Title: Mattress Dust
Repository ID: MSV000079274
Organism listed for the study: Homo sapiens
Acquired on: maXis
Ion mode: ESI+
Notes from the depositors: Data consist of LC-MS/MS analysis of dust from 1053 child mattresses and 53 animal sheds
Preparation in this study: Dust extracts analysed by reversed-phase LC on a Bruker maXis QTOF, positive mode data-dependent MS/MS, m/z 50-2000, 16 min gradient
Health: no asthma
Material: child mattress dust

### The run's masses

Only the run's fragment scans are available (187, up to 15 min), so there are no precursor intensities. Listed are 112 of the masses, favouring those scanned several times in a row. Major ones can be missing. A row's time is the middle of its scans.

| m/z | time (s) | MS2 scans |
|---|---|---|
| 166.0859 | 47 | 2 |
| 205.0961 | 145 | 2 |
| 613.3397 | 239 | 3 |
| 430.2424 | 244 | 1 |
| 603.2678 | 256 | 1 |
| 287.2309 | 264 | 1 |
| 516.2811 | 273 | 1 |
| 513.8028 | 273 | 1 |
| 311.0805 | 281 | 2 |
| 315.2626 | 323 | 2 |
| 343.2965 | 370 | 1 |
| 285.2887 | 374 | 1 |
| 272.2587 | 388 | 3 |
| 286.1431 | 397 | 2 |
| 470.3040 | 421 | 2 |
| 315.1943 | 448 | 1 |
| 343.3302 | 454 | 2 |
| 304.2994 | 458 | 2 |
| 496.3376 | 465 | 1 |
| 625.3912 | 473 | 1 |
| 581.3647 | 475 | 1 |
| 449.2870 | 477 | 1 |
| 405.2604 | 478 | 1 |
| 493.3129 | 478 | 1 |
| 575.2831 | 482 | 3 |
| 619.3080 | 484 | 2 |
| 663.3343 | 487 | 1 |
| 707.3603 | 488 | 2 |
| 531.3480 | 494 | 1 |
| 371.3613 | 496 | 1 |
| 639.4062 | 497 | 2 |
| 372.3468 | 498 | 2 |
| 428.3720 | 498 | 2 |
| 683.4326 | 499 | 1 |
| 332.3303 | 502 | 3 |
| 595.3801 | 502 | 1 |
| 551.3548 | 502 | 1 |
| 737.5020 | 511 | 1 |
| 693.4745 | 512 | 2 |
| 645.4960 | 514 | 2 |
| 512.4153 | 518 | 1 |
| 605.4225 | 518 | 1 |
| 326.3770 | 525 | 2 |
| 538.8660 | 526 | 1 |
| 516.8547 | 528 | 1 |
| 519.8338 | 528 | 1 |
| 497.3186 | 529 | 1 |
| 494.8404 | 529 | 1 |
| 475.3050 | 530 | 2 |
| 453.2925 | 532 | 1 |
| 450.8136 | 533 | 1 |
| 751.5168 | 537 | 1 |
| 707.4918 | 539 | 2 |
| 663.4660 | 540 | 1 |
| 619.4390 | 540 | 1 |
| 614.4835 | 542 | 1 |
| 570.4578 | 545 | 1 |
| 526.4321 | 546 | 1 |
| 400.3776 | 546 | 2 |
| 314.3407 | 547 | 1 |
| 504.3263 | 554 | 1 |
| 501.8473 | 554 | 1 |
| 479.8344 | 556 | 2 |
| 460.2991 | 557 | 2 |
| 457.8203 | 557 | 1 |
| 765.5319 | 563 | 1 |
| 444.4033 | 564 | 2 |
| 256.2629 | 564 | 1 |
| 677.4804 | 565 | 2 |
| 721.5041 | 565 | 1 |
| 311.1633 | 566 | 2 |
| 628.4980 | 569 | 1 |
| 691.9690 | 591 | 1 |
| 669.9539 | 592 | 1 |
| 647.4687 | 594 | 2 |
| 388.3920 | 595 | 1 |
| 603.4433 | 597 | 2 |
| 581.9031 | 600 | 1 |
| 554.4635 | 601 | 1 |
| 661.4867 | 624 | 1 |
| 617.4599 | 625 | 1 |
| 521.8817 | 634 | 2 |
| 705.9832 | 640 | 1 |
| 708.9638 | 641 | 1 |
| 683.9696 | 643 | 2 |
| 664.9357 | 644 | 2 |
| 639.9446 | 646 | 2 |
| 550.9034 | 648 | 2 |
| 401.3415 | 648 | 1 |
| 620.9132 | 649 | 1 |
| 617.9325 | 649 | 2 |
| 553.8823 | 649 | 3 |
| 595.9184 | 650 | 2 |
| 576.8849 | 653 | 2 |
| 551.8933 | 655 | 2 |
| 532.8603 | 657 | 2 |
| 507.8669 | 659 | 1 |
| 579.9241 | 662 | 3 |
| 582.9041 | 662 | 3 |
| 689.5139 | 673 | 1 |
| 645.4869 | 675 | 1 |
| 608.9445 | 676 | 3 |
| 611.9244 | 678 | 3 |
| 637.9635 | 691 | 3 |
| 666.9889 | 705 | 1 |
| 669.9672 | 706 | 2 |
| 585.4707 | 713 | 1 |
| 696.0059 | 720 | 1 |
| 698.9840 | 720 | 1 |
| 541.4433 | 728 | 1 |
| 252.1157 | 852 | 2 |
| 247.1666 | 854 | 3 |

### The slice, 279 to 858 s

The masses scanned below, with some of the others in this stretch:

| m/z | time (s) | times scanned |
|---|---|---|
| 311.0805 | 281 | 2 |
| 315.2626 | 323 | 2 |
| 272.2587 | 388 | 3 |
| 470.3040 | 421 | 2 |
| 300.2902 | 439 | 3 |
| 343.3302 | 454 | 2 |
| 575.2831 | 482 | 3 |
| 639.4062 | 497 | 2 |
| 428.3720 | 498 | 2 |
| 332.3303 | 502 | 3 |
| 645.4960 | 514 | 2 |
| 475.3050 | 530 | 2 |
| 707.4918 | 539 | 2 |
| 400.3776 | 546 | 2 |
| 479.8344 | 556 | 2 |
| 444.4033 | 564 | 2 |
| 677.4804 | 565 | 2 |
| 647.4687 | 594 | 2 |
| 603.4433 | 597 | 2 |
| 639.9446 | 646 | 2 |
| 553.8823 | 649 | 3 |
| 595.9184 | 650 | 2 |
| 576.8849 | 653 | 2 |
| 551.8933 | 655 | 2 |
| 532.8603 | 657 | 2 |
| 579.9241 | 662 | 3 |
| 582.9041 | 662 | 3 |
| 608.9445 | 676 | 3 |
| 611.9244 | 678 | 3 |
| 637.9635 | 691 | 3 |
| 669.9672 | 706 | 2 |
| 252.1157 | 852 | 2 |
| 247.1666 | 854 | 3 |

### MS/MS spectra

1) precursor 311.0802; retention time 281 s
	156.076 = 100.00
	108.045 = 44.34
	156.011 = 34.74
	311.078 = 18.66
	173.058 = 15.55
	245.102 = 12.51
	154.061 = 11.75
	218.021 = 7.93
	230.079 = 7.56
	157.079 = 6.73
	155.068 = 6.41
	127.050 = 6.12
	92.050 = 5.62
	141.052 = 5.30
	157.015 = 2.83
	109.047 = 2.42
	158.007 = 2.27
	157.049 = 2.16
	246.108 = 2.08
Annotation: [M+H]+ of C12H14N4O4S, probably Sulfadimethoxine, COc1cc(NS(=O)(=O)c2ccc(N)cc2)nc(OC)n1.
Annotated peaks:
311.078 C12H15N4O4S+ precursor
245.102 C12H13N4O2+ (loss of H2O2S)
156.076 C6H10N3O2+ (piece *Nc1cc(OC)nc(OC)n1)
156.011 C6H6NO2S+ (piece *S(=O)(=O)c1ccc(N)cc1)
154.061 C6H8N3O2+ (piece *Nc1cc(OC)nc(OC)n1)
127.050 C5H7N2O2+ (loss of C7H8N2O2S)
108.045 C6H6NO+
92.050 C6H6N+ (piece *c1ccc(N)cc1)
Candidates for C12H14N4O4S [M+H]+, with the chance of each:
78% Sulfadimethoxine, COc1cc(NS(=O)(=O)c2ccc(N)cc2)nc(OC)n1
9% sulphamoprine, COc1cc(OC)nc(NS(=O)(=O)c2ccc(N)cc2)n1
5% Sulfadoxine, COc1ncnc(NS(=O)(=O)c2ccc(N)cc2)c1OC
8% not listed

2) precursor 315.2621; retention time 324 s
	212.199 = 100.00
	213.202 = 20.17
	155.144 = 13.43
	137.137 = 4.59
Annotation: [M+H]+ of C17H34N2O3; best candidate, uncertain: 2-[3-(decanoylamino)propyl-dimethylazaniumyl]acetate, CCCCCCCCCC(=O)NCCC[N+](C)(C)CC(=O)[O-].
Annotated peaks:
212.199 C13H26NO+ (loss of C4H9NO2)
155.144 C10H19O+ (loss of C7H16N2O2)
Candidates for C17H34N2O3 [M+H]+, with the chance of each:
54% 2-[3-(decanoylamino)propyl-dimethylazaniumyl]acetate, CCCCCCCCCC(=O)NCCC[N+](C)(C)CC(=O)[O-]
46% not listed

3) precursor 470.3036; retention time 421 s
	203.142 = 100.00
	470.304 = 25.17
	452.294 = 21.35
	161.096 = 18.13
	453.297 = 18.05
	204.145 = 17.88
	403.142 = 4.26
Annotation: [M+H]+ of C32H39NO2, probably CC(C)(C)c1ccc(C(=O)CCCN2CCC(C(O)(c3ccccc3)c3ccccc3)CC2)cc1. Class: Benzene and substituted derivatives.
Annotated peaks:
470.304 C32H40NO2+ precursor
452.294 C32H38NO+ (loss of H2O)
203.142 C14H19O+ (piece *CCCC(=O)c1ccc(C(C)(C)C)cc1)
161.096 C11H13O+ (piece *C(=O)c1ccc(C(C)(C)C)cc1)
Candidates for C32H39NO2 [M+H]+, with the chance of each:
72% CC(C)(C)c1ccc(C(=O)CCCN2CCC(C(O)(c3ccccc3)c3ccccc3)CC2)cc1
4% CC(C)Cc1ccc(C(=O)CCCN2CCC(C(O)(c3ccccc3)c3ccccc3)CC2)cc1
24% not listed

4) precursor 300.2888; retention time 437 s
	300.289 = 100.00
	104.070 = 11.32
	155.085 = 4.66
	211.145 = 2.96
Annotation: Ion formula probably C18H38NO2+.
Annotated peaks:
300.289 C18H38NO2+ precursor
104.070 C4H10NO2+ (loss of C14H28)
Candidates for C18H38NO2 [M+H]+, with the chance of each:
10% carboxymethyl-dimethyl-tetradecylazanium, CCCCCCCCCCCCCC[N+](C)(C)CC(=O)O
90% not listed

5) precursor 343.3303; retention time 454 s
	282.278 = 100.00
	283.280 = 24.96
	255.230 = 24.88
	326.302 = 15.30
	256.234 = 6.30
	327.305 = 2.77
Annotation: Ion C20H43N2O2+, likely [M+H]+ of C20H42N2O2; structure open.
Annotated peaks:
326.302 C20H40NO2+ (loss of NH3)
282.278 C18H36NO+ (loss of C2H7NO)
255.230 C16H31O2+ (loss of C4H12N2)

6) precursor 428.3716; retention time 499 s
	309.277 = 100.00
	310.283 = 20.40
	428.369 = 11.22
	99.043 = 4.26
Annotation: Tentatively CCCCCCCCC=CCCCCCCCC(=O)OCC[N+](C)(CCO)CCO or a related isomer (C25H50NO4, [M]+).
Annotated peaks:
428.369 C25H50NO4+ precursor
309.277 C20H37O2+ (loss of C5H13NO2)
99.043 C5H7O2+

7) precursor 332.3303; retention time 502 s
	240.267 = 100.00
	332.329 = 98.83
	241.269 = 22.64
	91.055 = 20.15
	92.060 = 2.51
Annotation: Tentatively dodecyl-[(4-ethylphenyl)methyl]-dimethylazanium, CCCCCCCCCCCC[N+](C)(C)Cc1ccc(CC)cc1 or a related isomer (C23H42N, [M]+). A better scan would help confirm this.
Annotated peaks:
332.329 C23H42N+ precursor
240.267 C16H34N+ (loss of C7H8)
91.055 C7H7+

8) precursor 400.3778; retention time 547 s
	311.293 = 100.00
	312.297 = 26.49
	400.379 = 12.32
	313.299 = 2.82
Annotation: Tentatively 2-hydroxyethyl-dimethyl-(2-octadecanoyloxyethyl)azanium, CCCCCCCCCCCCCCCCCC(=O)OCC[N+](C)(C)CCO or a related isomer (C24H50NO3, [M]+).
Annotated peaks:
400.379 C24H50NO3+ precursor
311.293 C20H39O2+ (loss of C4H11NO)

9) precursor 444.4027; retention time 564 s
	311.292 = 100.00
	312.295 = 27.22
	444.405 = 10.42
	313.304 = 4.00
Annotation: Ion formula probably C26H54NO4+.
Annotated peaks:
444.405 C26H54NO4+ precursor
311.292 C20H39O2+ (loss of C6H15NO2)
Candidates for C26H54NO4 [M]+, with the chance of each:
11% CCCCCCCCCCCCCCCCCC(=O)OCC[N+](C)(C)CCOCCO (in silico)
89% not listed

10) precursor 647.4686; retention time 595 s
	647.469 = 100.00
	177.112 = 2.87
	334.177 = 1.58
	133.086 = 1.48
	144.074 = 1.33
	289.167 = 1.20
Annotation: Ion formula probably C33H68NaO10+. A better scan would help confirm this.
Annotated peaks:
647.469 C33H68NaO10+ precursor
289.167 C14H25O6+
177.112 C8H17O4+
133.086 C6H13O3+
Candidates for C33H68O10 [M+Na]+, with the chance of each:
15% CCCCCCCCCCCCCCCOCCOCCOCCOCCOCCOCCOCCOCCOCCO
6% CCCCCCCCCCCCOCC(C)OCC(C)OCC(C)OCCOCCOCCOCCOCCOCCO
5% CCCCCCCCCCCCCOCCOCCOCCOCCOCCOCCOCCOCCOCCOCC
74% not listed

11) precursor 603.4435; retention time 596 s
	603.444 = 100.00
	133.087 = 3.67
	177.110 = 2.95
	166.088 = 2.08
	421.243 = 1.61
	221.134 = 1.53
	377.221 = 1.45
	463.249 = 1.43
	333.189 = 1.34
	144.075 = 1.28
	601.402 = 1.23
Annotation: Ion C31H64NaO9+, likely [M+Na]+ of C31H64O9; structure open.
Annotated peaks:
603.444 C31H64NaO9+ precursor
421.243 C18H38NaO9+ (loss of C13H26)
333.189 C14H30NaO7+
221.134 C17H17+
Candidates for C31H64O9 [M+Na]+, with the chance of each:
28% CCCCCCCCCCCCCCCOCCOCCOCCOCCOCCOCCOCCOCCO
16% CCCCCCCCCCCCCOCCOCCOCCOCCOCCOCCOCCOCCOCC
4% CCCCCCCCCCCCOCC(C)OCC(C)OCC(C)OCCOCCOCCOCCOCCO
52% not listed

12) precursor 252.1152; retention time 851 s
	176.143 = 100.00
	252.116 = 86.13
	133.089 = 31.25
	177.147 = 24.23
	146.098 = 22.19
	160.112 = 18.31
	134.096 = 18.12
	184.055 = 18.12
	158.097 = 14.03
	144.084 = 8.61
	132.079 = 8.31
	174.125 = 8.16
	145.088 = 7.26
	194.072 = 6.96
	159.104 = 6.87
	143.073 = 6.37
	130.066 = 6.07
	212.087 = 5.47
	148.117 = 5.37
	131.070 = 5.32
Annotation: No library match. Tentative formulas, best first: C14H19ClNO+, score 0.27; C12H18N3OS+, score 0.16.

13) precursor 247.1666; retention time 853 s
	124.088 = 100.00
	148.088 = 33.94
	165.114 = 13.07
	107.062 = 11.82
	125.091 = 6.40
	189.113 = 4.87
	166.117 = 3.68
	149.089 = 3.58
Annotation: Ion formula probably C12H19N6+.
Annotated peaks:
189.113 C10H13N4+ (loss of C2H6N2)
165.114 C8H13N4+ (loss of C4H6N2)
148.088 C8H10N3+ (loss of C4H9N3)
124.088 C6H10N3+ (loss of C6H9N3)
107.062 C6H7N2+ (loss of C6H12N4)

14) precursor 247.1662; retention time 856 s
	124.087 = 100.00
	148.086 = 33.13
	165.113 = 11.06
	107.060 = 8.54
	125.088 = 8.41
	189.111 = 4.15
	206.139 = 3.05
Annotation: Ion formula probably C12H19N6+.
Annotated peaks:
189.111 C10H13N4+ (loss of C2H6N2)
165.113 C8H13N4+ (loss of C4H6N2)
148.086 C8H10N3+ (loss of C4H9N3)
124.087 C6H10N3+ (loss of C6H9N3)
107.060 C6H7N2+ (loss of C6H12N4)

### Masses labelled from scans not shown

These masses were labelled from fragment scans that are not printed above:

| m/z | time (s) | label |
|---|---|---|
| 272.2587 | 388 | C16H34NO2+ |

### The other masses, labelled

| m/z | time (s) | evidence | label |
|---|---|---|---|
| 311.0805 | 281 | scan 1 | likely Sulfadimethoxine, C12H14N4O4S [M+H]+, often an added standard |
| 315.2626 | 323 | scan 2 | tentatively 2-[3-(decanoylamino)propyl-dimethylazaniumyl]acetate, C17H34N2O3 [M+H]+, usually a lab contaminant |
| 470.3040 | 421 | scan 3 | likely CC(C)(C)c1ccc(C(=O)CCCN2CCC(C(O)(c3ccccc3)c3ccccc3)CC2)cc1, C32H39NO2 [M+H]+ |
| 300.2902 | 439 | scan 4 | tentatively C18H38NO2+ |
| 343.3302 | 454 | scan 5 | probably C20H42N2O2 [M+H]+ |
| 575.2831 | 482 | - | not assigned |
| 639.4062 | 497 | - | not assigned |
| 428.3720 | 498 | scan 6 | tentatively CCCCCCCCC=CCCCCCCCC(=O)OCC[N+](C)(CCO)CCO or an isomer, C25H50NO4 [M]+, usually a lab contaminant |
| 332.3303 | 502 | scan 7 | tentatively dodecyl-[(4-ethylphenyl)methyl]-dimethylazanium or an isomer, C23H42N [M]+, usually a lab contaminant |
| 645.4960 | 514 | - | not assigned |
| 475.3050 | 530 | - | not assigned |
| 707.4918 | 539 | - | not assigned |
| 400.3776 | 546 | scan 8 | tentatively 2-hydroxyethyl-dimethyl-(2-octadecanoyloxyethyl)azanium or an isomer, C24H50NO3 [M]+, usually a lab contaminant |
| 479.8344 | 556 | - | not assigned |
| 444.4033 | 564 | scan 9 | tentatively C26H54NO4+ |
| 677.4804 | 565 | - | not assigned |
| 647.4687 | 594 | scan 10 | tentatively C33H68NaO10+ |
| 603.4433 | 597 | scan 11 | probably C31H64O9 [M+Na]+ |
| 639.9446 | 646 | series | likely a PEG-type polymer or detergent, in a series with steps of C2H4O |
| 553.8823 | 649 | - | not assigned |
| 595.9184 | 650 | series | likely a PEG-type polymer or detergent, in a series with steps of C2H4O |
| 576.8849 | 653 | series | likely a PEG-type polymer or detergent, in a series with steps of C2H4O |
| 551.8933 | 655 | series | likely a PEG-type polymer or detergent, in a series with steps of C2H4O |
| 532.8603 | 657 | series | likely a PEG-type polymer or detergent, in a series with steps of C2H4O |
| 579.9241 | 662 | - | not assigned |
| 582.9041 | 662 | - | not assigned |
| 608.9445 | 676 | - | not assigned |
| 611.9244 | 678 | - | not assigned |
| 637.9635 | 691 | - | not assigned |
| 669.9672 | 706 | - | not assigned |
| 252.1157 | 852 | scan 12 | not assigned |
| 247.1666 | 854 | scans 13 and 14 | tentatively C12H19N6+ |